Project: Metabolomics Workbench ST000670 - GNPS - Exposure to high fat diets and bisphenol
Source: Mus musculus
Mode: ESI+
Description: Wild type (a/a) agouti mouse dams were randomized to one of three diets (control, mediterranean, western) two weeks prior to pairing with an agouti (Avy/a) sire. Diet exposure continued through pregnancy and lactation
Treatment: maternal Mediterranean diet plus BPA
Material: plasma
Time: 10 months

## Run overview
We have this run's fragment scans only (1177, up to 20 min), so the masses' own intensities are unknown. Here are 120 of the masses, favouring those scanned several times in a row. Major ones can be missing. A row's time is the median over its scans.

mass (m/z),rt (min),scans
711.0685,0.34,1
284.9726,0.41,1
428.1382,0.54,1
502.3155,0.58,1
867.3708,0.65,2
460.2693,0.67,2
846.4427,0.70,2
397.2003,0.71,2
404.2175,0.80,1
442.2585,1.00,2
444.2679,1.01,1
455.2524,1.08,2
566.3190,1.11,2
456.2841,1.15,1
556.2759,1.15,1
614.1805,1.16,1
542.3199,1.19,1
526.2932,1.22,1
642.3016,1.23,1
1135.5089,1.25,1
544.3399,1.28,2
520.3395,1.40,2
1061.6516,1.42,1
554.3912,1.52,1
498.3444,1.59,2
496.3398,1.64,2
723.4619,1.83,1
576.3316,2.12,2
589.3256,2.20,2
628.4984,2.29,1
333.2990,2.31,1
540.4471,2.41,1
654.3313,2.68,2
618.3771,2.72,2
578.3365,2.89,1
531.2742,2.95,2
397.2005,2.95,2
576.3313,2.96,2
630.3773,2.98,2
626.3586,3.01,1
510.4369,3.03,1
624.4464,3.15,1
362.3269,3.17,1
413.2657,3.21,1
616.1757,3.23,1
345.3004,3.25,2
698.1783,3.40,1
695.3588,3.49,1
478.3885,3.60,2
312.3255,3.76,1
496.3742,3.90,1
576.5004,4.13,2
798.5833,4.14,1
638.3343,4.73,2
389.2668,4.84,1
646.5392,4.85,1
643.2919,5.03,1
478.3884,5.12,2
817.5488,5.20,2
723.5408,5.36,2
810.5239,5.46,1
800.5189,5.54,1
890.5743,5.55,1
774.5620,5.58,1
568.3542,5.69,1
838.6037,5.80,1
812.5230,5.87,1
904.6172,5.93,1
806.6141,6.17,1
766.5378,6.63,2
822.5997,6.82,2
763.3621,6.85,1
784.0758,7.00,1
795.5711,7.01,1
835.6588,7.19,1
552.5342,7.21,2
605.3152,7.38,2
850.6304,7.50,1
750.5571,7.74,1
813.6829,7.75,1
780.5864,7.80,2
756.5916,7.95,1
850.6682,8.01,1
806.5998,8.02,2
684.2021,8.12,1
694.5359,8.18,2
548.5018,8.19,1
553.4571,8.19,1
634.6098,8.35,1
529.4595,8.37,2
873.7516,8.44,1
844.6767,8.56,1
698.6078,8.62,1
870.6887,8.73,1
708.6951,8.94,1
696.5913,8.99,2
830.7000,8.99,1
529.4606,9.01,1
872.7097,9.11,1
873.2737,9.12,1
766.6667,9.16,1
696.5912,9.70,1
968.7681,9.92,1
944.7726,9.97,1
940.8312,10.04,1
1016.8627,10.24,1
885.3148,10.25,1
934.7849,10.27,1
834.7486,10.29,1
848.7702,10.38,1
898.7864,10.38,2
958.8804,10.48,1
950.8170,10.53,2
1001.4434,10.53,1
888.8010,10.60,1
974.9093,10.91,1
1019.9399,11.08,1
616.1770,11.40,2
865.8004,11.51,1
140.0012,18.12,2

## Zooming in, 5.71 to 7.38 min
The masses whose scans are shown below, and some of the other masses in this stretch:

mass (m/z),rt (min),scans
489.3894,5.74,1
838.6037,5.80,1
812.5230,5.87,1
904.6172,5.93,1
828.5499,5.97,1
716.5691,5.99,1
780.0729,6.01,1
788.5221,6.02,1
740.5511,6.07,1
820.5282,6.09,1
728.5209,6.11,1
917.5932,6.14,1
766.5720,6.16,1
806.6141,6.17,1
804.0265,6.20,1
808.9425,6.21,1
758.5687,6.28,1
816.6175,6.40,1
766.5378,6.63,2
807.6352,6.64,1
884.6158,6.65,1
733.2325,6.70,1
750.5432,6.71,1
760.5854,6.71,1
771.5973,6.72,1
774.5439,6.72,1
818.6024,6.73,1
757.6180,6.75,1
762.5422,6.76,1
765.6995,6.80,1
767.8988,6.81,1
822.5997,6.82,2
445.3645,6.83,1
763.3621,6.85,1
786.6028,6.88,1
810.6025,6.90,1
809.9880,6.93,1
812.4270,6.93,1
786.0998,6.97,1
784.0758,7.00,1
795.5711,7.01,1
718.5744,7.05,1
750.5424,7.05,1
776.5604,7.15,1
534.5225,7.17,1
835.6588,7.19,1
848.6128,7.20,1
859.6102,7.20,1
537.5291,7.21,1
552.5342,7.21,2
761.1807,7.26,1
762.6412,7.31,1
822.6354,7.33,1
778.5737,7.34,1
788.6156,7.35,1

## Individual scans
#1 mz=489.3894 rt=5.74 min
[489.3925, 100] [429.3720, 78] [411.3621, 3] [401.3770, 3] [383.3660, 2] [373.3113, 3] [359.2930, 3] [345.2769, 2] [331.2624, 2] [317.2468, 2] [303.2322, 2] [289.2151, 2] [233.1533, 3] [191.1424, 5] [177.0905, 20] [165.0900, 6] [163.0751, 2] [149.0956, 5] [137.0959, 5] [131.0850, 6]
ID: The ion is C31H53O4+. Estimated probability 0.98.
Peaks:
  489.3925 C31H53O4+ (precursor)
  429.3720 C29H49O2+
  373.3113 C25H41O2+
  233.1533 C15H21O2+
  191.1424 C13H19O+
  177.0905 C11H13O2+
  165.0900 C10H13O2+
  149.0956 C10H13O+
  137.0959 C9H13O+
  131.0850 C10H11+

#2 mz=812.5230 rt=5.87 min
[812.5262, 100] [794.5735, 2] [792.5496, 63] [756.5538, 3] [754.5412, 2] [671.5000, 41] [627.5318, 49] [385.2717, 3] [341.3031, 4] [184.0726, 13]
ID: Level 4: C47H75NO8P+.
Peaks:
  812.5262 C47H75NO8P+ (precursor)
  627.5318 C41H71O4+
  341.3031 C21H41O3+
  184.0726 C5H15NO4P+

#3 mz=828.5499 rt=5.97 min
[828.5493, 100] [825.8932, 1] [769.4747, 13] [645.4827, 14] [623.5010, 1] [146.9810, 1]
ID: Likely formula C46H80NO8P ([M+Na]+, ion C46H80NNaO8P+). Estimated probability 0.92. Likely class: Glycerophospholipids.
Peaks:
  828.5493 C46H80NNaO8P+ (precursor)
  769.4747 C43H71NaO8P+

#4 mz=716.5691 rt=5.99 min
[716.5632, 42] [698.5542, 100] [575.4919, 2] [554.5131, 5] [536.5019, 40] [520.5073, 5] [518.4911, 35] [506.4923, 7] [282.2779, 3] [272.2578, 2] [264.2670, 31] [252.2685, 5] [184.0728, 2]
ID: Likely formula C40H77NO9 ([M+H]+, ion C40H78NO9+). Estimated probability 0.99.
Peaks:
  716.5632 C40H78NO9+ (precursor)
  698.5542 C40H76NO8+
  554.5131 C34H68NO4+
  536.5019 C34H66NO3+
  520.5073 C34H66NO2+
  518.4911 C34H64NO2+
  506.4923 C33H64NO2+
  264.2670 C18H34N+
  252.2685 C17H34N+

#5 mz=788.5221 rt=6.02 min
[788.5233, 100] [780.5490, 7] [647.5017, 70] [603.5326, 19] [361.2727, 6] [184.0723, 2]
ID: Lipid: PE 40:8 (C45H74NO8P, [M+H]+).
Peaks:
  788.5233 C45H75NO8P+ (precursor)
  603.5326 C39H71O4+
  361.2727 C23H37O3+

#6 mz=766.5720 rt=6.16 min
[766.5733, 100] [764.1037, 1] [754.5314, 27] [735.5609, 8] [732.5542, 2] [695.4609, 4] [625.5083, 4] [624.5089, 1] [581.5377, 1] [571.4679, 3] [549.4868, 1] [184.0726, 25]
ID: [M+H]+ of PC O-36:5, C44H80NO7P (rule-based lipid annotation).
Peaks:
  766.5733 C44H81NO7P+ (precursor)
  735.5609 C43H78NO6P+•
  549.4868 C35H65O4+
  184.0726 C5H15NO4P+

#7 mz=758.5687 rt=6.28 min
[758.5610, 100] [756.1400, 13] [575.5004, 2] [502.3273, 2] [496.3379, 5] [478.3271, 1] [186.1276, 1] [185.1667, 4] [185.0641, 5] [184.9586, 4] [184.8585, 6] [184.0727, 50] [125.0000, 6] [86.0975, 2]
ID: [M+H]+ of PC 34:2, C42H80NO8P (rule-based lipid annotation).
Peaks:
  575.5004 C37H67O4+
  502.3273 C26H49NO6P+
  496.3379 C24H51NO7P+
  184.0727 C5H15NO4P+
  125.0000 C2H6O4P+
  86.0975 C5H12N+

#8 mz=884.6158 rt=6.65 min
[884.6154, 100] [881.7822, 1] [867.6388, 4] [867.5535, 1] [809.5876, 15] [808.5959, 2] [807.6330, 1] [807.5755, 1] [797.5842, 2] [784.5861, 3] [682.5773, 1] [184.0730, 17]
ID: phosphatidylcholine; PC 44:9; C52H86NO8P; [M+H]+.
Peaks:
  884.6154 C52H87NO8P+ (precursor)
  809.5876 C50H82O6P+
  808.5959 C50H83NO5P+
  797.5842 C49H82O6P+
  184.0730 C5H15NO4P+

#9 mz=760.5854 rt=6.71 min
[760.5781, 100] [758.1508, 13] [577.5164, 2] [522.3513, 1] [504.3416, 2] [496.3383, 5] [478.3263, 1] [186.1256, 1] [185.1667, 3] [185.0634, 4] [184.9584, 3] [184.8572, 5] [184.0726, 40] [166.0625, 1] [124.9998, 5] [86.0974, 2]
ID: Lipid: PC 34:1 (C42H82NO8P, [M+H]+).
Peaks:
  760.5781 C42H83NO8P+ (precursor)
  577.5164 C37H69O4+
  496.3383 C24H51NO7P+
  184.0726 C5H15NO4P+
  124.9998 C2H6O4P+
  86.0974 C5H12N+

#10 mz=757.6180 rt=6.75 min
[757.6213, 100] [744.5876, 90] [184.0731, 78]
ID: sphingomyelin; SM 38:2;O2; C43H85N2O6P; [M+H]+.
Peaks:
  757.6213 C43H86N2O6P+ (precursor)
  184.0731 C5H15NO4P+

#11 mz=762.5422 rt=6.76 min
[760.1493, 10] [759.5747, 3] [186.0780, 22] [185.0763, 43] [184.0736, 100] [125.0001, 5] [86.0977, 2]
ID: Lipid: PC O-36:7 (C44H76NO7P, [M+H]+).
Peaks:
  184.0736 C5H15NO4P+
  125.0001 C2H6O4P+

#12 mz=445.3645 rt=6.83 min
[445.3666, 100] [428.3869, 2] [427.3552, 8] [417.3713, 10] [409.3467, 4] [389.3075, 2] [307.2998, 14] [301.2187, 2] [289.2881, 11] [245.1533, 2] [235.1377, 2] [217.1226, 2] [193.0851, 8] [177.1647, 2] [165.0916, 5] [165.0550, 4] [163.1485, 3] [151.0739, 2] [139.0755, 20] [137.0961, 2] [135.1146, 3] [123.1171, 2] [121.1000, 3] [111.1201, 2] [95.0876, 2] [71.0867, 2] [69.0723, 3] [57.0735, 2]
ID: The ion is C29H49O3+. Estimated probability 0.98.
Peaks:
  445.3666 C29H49O3+ (precursor)
  427.3552 C29H47O2+
  417.3713 C28H49O2+
  409.3467 C29H45O+
  389.3075 C25H41O3+
  307.2998 C21H39O+
  301.2187 C20H29O2+
  289.2881 C21H37+
  245.1533 C16H21O2+
  217.1226 C14H17O2+
  193.0851 C11H13O3+
  177.1647 C13H21+
  165.0916 C10H13O2+
  165.0550 C9H9O3+
  163.1485 C12H19+
  139.0755 C8H11O2+
  137.0961 C9H13O+
  123.1171 C9H15+
  71.0867 C5H11+

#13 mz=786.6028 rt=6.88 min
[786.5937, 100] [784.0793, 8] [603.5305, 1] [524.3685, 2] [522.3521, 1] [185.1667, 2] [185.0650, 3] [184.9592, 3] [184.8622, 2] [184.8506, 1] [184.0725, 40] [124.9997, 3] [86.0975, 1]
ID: [M+H]+ of PC 36:2, C44H84NO8P (rule-based lipid annotation).
Peaks:
  786.5937 C44H85NO8P+ (precursor)
  524.3685 C26H55NO7P+
  184.0725 C5H15NO4P+
  124.9997 C2H6O4P+

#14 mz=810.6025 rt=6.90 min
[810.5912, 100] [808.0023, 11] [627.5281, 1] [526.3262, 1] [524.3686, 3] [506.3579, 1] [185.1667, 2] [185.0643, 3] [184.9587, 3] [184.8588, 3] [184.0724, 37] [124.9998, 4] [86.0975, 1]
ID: Lipid: PC 38:4 (C46H84NO8P, [M+H]+).
Peaks:
  524.3686 C26H55NO7P+
  184.0724 C5H15NO4P+
  124.9998 C2H6O4P+

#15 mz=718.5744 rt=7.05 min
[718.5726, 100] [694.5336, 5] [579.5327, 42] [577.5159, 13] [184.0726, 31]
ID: [M+H]+ of PC O-32:1, C40H80NO7P (rule-based lipid annotation).
Peaks:
  718.5726 C40H81NO7P+ (precursor)
  579.5327 C37H71O4+
  577.5159 C37H69O4+
  184.0726 C5H15NO4P+

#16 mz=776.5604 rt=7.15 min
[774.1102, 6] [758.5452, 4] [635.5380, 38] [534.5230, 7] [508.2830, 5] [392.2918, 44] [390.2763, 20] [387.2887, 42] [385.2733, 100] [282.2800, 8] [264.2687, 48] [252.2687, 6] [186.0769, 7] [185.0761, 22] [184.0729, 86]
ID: The ion is C45H79NO7P+. Estimated probability 0.98. Likely class: Glycerophospholipids.
Peaks:
  758.5452 C45H77NO6P+
  534.5230 C35H68NO2+
  508.2830 C27H43NO6P+
  392.2918 C20H43NO4P+
  390.2763 C20H41NO4P+
  387.2887 C25H39O3+
  282.2800 C18H36NO+
  264.2687 C18H34N+
  252.2687 C17H34N+
  184.0729 C5H15NO4P+

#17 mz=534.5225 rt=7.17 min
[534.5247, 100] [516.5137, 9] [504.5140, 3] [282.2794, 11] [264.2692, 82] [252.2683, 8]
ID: The ion is C35H68NO2+. Estimated probability 1.00. Likely class: Sphingolipids.
Peaks:
  534.5247 C35H68NO2+ (precursor)
  516.5137 C35H66NO+
  282.2794 C18H36NO+
  264.2692 C18H34N+
  252.2683 C17H34N+

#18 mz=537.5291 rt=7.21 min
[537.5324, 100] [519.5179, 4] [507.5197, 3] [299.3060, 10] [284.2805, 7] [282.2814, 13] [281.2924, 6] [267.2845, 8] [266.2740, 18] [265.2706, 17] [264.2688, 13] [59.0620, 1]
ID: Losses from the precursor: H2O to 519.5179, CH2O to 507.5197. No formula scored well. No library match.

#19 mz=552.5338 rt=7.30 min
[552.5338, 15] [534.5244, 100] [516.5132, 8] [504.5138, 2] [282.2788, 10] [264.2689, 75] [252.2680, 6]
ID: Fragments are those of a ceramide. Mass fits Cer 18:1;O2/17:0, C35H69NO3, as [M+H]+.
Peaks:
  552.5338 C35H70NO3+ (precursor)
  534.5244 C35H68NO2+
  516.5132 C35H66NO+
  282.2788 C18H36NO+
  264.2689 C18H34N+
  252.2680 C17H34N+

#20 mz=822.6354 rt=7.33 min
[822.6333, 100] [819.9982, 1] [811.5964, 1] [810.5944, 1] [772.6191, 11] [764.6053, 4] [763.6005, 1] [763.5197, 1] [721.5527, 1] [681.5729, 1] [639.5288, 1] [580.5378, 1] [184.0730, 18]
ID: ether phosphatidylcholine; PC O-40:5; C48H88NO7P; [M+H]+. Sum composition; the individual chains are not resolved.
Peaks:
  822.6333 C48H89NO7P+ (precursor)
  772.6191 C44H87NO7P+
  764.6053 C46H85O6P+•
  763.6005 C46H84O6P+
  639.5288 C35H76O7P+
  184.0730 C5H15NO4P+

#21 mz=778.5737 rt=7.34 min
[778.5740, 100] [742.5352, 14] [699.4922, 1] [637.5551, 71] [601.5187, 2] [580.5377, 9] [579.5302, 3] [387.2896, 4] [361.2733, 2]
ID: The ion is C45H81NO7P+. Estimated probability 0.97. Likely class: Glycerophospholipids.
Peaks:
  778.5740 C45H81NO7P+ (precursor)
  742.5352 C45H75O6P+•
  637.5551 C43H73O3+
  387.2896 C25H39O3+

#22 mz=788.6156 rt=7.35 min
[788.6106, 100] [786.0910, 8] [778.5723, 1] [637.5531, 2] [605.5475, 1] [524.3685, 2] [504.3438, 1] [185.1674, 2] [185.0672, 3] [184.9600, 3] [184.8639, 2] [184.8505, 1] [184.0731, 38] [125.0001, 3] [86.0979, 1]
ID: Fragments are those of a phosphatidylcholine. Mass fits PC 36:1, C44H86NO8P, as [M+H]+.
Peaks:
  788.6106 C44H87NO8P+ (precursor)
  524.3685 C26H55NO7P+
  184.0731 C5H15NO4P+
  125.0001 C2H6O4P+

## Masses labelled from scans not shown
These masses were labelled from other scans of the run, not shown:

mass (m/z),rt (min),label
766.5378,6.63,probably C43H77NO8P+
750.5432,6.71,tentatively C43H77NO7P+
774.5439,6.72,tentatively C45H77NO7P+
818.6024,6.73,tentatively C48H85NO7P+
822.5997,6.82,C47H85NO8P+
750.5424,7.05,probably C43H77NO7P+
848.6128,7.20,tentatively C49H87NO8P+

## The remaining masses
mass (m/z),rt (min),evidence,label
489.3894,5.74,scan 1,C31H53O4+
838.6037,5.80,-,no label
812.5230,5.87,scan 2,C47H75NO8P+
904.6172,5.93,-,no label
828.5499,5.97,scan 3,probably C46H80NO8P [M+Na]+
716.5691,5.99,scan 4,probably C40H77NO9 [M+H]+
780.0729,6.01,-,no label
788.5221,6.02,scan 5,"PE 40:8, C45H74NO8P [M+H]+"
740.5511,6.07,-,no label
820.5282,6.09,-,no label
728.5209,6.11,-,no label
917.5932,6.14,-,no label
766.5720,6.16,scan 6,"PC O-36:5, C44H80NO7P [M+H]+"
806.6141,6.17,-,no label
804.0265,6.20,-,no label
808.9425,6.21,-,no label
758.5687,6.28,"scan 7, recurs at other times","PC 34:2, C42H80NO8P [M+H]+ (perhaps background, or a peak's tail)"
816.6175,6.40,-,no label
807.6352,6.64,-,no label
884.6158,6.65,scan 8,"PC 44:9, C52H86NO8P [M+H]+"
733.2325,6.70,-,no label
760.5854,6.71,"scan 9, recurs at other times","PC 34:1, C42H82NO8P [M+H]+ (perhaps background, or a peak's tail)"
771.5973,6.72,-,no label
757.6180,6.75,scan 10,"SM 38:2;O2, C43H85N2O6P [M+H]+"
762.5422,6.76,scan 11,"PC O-36:7, C44H76NO7P [M+H]+"
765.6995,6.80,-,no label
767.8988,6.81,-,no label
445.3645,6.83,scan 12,C29H49O3+
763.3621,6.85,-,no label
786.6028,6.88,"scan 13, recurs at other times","PC 36:2, C44H84NO8P [M+H]+ (perhaps background, or a peak's tail)"
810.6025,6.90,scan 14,"PC 38:4, C46H84NO8P [M+H]+"
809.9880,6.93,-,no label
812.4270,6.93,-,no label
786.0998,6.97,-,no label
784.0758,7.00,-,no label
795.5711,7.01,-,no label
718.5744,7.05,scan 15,"PC O-32:1, C40H80NO7P [M+H]+"
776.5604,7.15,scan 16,C45H79NO7P+
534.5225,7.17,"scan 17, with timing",probably [M+H-H2O]+ of the molecule that gives 552.5342 (Cer 18:1;O2/17:0)
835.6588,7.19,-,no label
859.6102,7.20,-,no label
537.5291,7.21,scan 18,no label
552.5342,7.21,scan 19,"Cer 18:1;O2/17:0, C35H69NO3 [M+H]+"
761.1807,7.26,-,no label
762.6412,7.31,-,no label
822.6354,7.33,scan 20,"PC O-40:5, C48H88NO7P [M+H]+"
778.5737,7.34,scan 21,C45H81NO7P+
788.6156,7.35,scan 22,"PC 36:1, C44H86NO8P [M+H]+"

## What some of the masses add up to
- At 7.21 min, 2 masses probably come from one molecule, Cer 18:1;O2/17:0 (C35H69NO3): 552.5342 [M+H]+ and 534.5225 [M+H-H2O]+.